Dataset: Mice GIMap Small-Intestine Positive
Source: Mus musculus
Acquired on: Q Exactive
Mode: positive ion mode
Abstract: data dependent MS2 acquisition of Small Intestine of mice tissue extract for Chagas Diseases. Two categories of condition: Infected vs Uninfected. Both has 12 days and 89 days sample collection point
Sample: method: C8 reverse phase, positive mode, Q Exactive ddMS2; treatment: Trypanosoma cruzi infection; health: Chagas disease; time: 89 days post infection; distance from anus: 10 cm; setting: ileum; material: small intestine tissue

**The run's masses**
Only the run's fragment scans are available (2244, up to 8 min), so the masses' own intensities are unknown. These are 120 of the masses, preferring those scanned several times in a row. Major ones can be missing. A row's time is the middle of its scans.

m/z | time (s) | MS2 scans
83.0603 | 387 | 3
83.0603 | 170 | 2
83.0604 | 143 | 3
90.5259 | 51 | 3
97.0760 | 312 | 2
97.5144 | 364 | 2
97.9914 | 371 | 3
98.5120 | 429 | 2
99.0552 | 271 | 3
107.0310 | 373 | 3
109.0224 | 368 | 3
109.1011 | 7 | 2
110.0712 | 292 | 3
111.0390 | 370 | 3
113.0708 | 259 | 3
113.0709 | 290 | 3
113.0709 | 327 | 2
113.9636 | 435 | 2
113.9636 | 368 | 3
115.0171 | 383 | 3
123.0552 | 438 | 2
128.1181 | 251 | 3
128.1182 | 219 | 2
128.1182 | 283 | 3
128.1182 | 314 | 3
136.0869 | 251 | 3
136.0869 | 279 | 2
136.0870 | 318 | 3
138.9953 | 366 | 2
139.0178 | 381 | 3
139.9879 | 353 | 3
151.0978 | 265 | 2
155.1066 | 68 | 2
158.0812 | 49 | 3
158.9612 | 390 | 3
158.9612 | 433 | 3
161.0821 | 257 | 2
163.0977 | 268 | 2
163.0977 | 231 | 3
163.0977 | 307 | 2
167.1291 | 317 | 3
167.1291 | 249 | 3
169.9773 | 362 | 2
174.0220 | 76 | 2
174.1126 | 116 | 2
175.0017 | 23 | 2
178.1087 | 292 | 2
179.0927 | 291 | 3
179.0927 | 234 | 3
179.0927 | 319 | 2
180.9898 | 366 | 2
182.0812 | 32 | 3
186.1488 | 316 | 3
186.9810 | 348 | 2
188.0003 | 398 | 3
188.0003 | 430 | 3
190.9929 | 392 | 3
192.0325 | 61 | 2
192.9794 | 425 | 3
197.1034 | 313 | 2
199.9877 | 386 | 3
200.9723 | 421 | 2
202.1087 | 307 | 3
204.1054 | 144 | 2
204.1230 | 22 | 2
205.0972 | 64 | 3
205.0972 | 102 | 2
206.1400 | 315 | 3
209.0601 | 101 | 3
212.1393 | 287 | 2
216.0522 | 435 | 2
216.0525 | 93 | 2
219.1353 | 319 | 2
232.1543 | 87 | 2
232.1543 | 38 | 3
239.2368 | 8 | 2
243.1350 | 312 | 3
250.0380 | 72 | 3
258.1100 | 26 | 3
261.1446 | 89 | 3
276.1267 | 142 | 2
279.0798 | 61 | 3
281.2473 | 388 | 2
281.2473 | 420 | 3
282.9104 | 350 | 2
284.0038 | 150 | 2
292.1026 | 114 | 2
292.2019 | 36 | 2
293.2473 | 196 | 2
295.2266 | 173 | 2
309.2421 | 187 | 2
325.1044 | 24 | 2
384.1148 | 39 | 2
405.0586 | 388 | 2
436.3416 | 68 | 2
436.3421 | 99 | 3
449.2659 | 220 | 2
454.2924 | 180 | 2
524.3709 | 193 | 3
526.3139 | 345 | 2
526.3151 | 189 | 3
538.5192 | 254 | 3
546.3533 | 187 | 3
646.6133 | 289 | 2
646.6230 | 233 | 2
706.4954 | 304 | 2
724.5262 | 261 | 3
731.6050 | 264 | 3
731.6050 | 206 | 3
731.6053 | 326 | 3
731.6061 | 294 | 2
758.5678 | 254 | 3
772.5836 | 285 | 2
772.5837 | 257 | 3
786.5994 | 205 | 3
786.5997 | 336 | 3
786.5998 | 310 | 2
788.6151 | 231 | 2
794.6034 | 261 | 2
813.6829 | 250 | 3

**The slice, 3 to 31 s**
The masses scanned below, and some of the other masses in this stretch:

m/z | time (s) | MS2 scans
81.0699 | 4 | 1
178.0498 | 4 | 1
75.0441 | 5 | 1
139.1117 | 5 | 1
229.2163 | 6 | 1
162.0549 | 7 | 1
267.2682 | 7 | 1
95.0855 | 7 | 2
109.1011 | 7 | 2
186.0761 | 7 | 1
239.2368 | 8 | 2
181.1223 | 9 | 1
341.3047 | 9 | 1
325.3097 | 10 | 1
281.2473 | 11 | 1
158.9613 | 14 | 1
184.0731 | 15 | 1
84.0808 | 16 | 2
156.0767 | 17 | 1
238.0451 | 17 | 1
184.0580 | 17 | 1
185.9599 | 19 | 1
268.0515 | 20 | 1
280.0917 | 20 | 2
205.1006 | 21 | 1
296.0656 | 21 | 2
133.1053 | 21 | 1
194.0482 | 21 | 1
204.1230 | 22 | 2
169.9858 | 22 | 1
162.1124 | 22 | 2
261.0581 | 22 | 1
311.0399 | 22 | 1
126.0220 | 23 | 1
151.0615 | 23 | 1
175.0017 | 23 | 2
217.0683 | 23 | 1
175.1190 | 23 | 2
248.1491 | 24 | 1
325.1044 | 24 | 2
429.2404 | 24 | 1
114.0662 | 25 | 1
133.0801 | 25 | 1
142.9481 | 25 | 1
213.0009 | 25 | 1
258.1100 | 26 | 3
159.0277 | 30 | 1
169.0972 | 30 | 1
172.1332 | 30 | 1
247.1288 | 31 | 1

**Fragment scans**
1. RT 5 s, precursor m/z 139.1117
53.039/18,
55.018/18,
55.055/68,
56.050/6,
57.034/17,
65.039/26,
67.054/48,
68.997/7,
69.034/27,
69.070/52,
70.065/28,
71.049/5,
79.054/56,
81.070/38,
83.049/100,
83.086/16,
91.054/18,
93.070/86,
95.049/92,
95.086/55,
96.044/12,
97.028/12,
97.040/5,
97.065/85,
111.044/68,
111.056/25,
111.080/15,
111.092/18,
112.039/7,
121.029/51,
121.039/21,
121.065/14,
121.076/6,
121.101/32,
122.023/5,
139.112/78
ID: Formula only (level 4): ion C9H15O+; adduct uncertain.
Fragment ions:
- 139.112 C9H15O+ (precursor)
- 121.101 C9H13+
- 111.080 C7H11O+
- 97.065 C6H9O+
- 95.086 C7H11+
- 95.049 C6H7O+
- 93.070 C7H9+
- 91.054 C7H7+
- 83.086 C6H11+
- 83.049 C5H7O+
- 81.070 C6H9+
- 79.054 C6H7+
- 71.049 C4H7O+
- 69.070 C5H9+
- 69.034 C4H5O+
- 67.054 C5H7+
- 65.039 C5H5+
- 57.034 C3H5O+
- 55.055 C4H7+
- 55.018 C3H3O+
- 53.039 C4H5+

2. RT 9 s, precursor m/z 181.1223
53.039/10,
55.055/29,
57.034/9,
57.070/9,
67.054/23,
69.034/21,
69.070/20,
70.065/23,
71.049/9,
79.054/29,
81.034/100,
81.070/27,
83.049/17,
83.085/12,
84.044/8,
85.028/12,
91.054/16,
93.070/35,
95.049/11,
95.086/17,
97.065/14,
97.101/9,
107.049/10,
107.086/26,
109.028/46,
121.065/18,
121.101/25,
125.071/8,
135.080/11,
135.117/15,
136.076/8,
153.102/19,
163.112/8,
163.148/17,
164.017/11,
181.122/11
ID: The ion is best explained as C11H17O2+.
Fragment ions:
- 181.122 C11H17O2+ (precursor)
- 163.112 C11H15O+
- 135.117 C10H15+
- 135.080 C9H11O+
- 121.101 C9H13+
- 121.065 C8H9O+
- 109.028 C6H5O2+
- 107.086 C8H11+
- 107.049 C7H7O+
- 97.101 C7H13+
- 97.065 C6H9O+
- 95.086 C7H11+
- 95.049 C6H7O+
- 93.070 C7H9+
- 91.054 C7H7+
- 85.028 C4H5O2+
- 83.085 C6H11+
- 83.049 C5H7O+
- 81.070 C6H9+
- 81.034 C5H5O+
- 79.054 C6H7+
- 71.049 C4H7O+
- 69.070 C5H9+
- 69.034 C4H5O+
- 67.054 C5H7+
- 57.070 C4H9+
- 57.034 C3H5O+
- 55.055 C4H7+
- 53.039 C4H5+

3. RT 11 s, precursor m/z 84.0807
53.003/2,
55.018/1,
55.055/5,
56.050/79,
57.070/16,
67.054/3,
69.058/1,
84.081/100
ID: Ion formula C5H10N+; adduct and structure open. This scan alone may not settle the call. Estimated probability 0.98.
Fragment ions:
- 84.081 C5H10N+ (precursor)
- 67.054 C5H7+
- 57.070 C4H9+
- 56.050 C3H6N+
- 55.055 C4H7+

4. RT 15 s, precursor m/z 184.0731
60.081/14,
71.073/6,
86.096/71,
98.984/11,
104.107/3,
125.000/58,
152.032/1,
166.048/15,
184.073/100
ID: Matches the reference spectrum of Phosphocholine. Formula C5H15NO4P, ion [M]+, structure C[N+](C)(C)CCOP(=O)(O)O. A positional isomer or stereoisomer could give the same spectrum.
Fragment ions:
- 184.073 C5H15NO4P+ (precursor)
- 125.000 C2H6O4P+
- 104.107 C5H14NO+ choline
- 98.984 H4O4P+
- 86.096 C5H12N+
- 60.081 C3H10N+ protonated trimethylamine

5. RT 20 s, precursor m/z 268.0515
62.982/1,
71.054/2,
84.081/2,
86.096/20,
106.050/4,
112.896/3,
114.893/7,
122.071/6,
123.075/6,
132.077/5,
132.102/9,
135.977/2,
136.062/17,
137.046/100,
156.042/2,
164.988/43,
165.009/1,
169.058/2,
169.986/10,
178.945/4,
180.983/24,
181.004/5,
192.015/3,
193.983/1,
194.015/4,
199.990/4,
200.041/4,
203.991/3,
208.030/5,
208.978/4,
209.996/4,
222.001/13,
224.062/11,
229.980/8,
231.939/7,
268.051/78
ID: Ion formula probably C9H15KN3O2S+. Another ion of the same compound would help confirm this.

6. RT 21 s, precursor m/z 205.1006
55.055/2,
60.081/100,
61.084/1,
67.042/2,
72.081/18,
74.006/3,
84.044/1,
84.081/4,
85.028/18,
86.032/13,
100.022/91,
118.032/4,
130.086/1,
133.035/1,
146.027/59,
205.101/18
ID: Ion formula probably C8H17N2O2S+. Estimated probability 0.69. Likely class: Carboxylic acids and derivatives.
Structure candidates for C8H17N2O2S [M]+, most likely first:
- C[N+](C)(C)CC1NC(C(=O)O)CS1 (in silico): 0.17
- something else: 0.83
Fragment ions:
- 205.101 C8H17N2O2S+ (precursor)
- 146.027 C5H8NO2S+
- 118.032 C4H8NOS+
- 100.022 C4H6NS+
- 85.028 C4H5O2+
- 72.081 C4H10N+
- 60.081 C3H10N+

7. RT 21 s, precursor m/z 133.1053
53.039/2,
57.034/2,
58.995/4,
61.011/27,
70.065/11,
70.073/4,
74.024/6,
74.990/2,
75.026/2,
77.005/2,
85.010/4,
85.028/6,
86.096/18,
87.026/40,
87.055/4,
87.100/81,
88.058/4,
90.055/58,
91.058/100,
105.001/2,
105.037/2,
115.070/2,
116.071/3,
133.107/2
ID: Ion formula C6H14NO2+; adduct and structure open. What was isolated is the M+1 isotope of that ion.

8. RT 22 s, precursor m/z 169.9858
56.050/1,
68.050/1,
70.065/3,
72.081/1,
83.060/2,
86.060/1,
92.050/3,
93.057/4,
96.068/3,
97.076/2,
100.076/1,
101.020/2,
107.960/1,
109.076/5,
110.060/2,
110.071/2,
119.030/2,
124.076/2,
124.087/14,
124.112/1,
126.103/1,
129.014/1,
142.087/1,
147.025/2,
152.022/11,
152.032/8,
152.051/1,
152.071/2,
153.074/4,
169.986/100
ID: Not annotated.

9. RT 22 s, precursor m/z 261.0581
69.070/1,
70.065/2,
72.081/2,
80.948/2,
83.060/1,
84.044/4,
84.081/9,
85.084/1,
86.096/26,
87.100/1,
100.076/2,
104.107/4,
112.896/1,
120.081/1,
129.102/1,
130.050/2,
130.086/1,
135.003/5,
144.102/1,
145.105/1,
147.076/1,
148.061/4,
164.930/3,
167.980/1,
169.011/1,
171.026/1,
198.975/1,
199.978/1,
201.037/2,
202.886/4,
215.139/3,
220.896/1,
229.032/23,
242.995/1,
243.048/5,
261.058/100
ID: Mass differences fit H2O to 243.048, CH4O to 229.032. Small ions: 130.050 C5H8NO3+, 84.044 C4H6NO+, 70.065 C4H8N+. Possible markers: 84.044 (glutamate or glutamine fragment).

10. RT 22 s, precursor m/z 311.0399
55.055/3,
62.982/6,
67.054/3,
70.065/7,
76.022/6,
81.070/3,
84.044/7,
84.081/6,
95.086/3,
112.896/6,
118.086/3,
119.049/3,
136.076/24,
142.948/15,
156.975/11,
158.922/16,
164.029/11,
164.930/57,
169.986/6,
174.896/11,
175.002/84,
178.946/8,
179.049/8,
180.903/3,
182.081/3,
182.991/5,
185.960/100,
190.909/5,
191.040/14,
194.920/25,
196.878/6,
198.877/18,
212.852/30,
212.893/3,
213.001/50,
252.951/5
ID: Small ions: 84.081 C5H10N+, 84.044 C4H6NO+, 70.065 C4H8N+.

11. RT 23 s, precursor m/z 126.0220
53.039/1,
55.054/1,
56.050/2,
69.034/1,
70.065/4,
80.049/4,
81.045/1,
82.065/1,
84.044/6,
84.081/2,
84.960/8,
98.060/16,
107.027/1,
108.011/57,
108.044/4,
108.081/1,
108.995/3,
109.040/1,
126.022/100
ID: [M+H]+ of C2H7NO3S: Taurine, NCCS(=O)(=O)O. Estimated probability 0.98.
Structure candidates for C2H7NO3S [M+H]+, most likely first:
- Taurine, NCCS(=O)(=O)O: 0.98
- something else: 0.02
Fragment ions:
- 126.022 C2H8NO3S+ (precursor)
- 108.995 C2H5O3S+
- 108.011 C2H6NO2S+

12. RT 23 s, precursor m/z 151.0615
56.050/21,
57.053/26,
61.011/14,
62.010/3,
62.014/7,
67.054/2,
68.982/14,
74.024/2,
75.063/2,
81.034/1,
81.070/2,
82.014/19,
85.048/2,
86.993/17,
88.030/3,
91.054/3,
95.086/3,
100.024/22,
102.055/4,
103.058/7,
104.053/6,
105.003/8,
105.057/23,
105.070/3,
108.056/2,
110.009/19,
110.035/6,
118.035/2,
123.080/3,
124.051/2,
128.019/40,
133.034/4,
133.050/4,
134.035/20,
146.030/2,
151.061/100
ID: Ion formula C5H12NO2S+; adduct and structure open. What was isolated is the M+1 isotope of that ion.

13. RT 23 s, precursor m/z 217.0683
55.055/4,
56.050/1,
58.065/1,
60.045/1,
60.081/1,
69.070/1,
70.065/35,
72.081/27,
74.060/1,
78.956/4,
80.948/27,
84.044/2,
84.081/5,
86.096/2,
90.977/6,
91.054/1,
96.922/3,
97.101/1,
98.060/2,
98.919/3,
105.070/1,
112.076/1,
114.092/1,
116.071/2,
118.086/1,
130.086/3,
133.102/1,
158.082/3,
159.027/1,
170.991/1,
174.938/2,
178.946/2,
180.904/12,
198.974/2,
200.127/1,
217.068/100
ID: Small ions: 98.060 C5H8NO+, 84.044 C4H6NO+, 70.065 C4H8N+, 55.055 C4H7+. Possible markers: 70.065 (proline immonium).

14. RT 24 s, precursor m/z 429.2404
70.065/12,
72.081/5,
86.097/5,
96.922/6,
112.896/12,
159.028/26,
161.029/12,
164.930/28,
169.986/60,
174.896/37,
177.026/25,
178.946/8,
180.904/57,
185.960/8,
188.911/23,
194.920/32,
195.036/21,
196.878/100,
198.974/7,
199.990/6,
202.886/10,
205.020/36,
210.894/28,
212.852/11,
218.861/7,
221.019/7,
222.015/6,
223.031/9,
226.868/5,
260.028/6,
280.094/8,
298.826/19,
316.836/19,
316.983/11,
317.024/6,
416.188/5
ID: Small ions: 86.097 C5H12N+, 72.081 C4H10N+, 70.065 C4H8N+.

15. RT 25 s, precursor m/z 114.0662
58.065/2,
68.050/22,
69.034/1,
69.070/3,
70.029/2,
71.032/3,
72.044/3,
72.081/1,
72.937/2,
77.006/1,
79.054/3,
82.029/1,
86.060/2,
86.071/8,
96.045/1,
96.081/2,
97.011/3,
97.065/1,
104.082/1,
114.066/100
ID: Ion formula C4H8N3O+; adduct and structure open.

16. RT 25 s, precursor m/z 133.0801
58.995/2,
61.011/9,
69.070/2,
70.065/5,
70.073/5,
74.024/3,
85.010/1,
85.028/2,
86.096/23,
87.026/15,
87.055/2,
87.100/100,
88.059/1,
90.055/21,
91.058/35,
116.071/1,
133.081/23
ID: Ion formula C4H10N3O2+; adduct and structure open. What was isolated is the M+1 isotope of that ion.

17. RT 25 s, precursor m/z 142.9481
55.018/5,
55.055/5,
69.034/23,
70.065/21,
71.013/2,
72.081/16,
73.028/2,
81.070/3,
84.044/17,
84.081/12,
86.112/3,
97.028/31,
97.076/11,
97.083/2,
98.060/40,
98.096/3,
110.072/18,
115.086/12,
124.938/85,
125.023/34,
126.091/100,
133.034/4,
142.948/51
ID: Mass differences fit H2O to 124.938.

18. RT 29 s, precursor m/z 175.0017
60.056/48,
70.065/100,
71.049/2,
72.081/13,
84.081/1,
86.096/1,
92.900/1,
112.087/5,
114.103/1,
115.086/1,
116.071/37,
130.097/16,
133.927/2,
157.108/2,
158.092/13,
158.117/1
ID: Not annotated.

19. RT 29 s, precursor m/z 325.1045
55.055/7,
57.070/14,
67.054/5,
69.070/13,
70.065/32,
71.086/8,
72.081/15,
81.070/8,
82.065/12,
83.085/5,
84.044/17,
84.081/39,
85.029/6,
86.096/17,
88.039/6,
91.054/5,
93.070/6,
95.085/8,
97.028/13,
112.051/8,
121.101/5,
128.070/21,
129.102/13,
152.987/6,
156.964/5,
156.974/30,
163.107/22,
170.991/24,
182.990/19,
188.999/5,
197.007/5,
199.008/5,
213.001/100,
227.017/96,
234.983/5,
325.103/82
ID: Small ions: 163.107 C6H15N2O3+, 129.102 C6H13N2O+, 128.070 C6H10NO2+, 112.051 C4H6N3O+, 97.028 C5H5O2+, 95.085 C7H11+, 93.070 C7H9+, 88.039 C3H6NO2+, 86.096 C5H12N+, 85.029 C4H5O2+, 84.081 C5H10N+, 84.044 C4H6NO+, 83.085 C6H11+, 82.065 C5H8N+, 81.070 C6H9+, 72.081 C4H10N+, 71.086 C5H11+, 70.065 C4H8N+, 69.070 C5H9+, 57.070 C4H9+, 55.055 C4H7+. Possible markers: 86.096 (leucine or isoleucine immonium), 84.081 (lysine or pipecolate immonium), 84.044 (glutamate or glutamine fragment).

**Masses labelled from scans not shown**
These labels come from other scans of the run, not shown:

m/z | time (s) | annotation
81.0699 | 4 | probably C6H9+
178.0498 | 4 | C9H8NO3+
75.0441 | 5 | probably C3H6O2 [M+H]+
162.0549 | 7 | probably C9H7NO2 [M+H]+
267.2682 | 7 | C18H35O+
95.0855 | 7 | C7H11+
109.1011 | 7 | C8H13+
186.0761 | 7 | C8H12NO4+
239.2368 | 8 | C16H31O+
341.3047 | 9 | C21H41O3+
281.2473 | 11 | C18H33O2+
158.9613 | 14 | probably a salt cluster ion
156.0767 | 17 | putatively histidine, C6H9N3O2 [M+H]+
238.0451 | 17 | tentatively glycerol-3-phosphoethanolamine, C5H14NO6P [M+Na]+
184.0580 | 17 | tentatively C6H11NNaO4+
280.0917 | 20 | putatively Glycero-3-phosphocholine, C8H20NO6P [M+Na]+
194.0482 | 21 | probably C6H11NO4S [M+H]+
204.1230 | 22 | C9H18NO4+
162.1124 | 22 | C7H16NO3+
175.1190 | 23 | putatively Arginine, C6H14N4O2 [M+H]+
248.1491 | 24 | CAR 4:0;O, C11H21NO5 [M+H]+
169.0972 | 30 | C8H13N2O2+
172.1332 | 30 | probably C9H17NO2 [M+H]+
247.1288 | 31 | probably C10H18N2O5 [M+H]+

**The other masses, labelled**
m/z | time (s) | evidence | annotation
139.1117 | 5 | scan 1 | C9H15O+
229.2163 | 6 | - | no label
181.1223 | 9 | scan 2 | C11H17O2+
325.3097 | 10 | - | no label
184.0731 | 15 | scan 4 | putatively Phosphocholine, C5H15NO4P [M]+
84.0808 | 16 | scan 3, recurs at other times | probably C5H10N+ (perhaps background, or a peak's tail)
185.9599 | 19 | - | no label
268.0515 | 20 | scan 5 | tentatively C9H15KN3O2S+
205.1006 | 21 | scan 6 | tentatively C8H17N2O2S+
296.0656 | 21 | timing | probably [M+K]+ of the molecule that gives 280.0917 (putatively Glycero-3-phosphocholine)
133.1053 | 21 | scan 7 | perhaps an isotope peak of C6H14NO2+
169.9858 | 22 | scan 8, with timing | probably [M+2Na-H]+ of the molecule that gives 126.0220 (Taurine)
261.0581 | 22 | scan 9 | no label
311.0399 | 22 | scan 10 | no label
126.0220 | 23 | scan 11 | Taurine, C2H7NO3S [M+H]+
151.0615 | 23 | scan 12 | perhaps an isotope peak of C5H12NO2S+
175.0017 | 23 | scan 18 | no label
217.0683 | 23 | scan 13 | no label
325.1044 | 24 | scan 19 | no label
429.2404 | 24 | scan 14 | no label
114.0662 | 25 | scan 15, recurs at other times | probably C4H8N3O+ (perhaps background, or a peak's tail)
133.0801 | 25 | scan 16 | perhaps an isotope peak of C4H10N3O2+
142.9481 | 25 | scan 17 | no label
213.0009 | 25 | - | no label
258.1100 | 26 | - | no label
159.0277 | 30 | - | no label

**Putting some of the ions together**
- At 20 s, 2 masses probably come from one molecule, putatively Glycero-3-phosphocholine (C8H20NO6P): 280.0917 [M+Na]+ and 296.0656 [M+K]+.
- At 23 s, 2 masses probably come from one molecule, Taurine (C2H7NO3S): 126.0220 [M+H]+ and 169.9858 [M+2Na-H]+.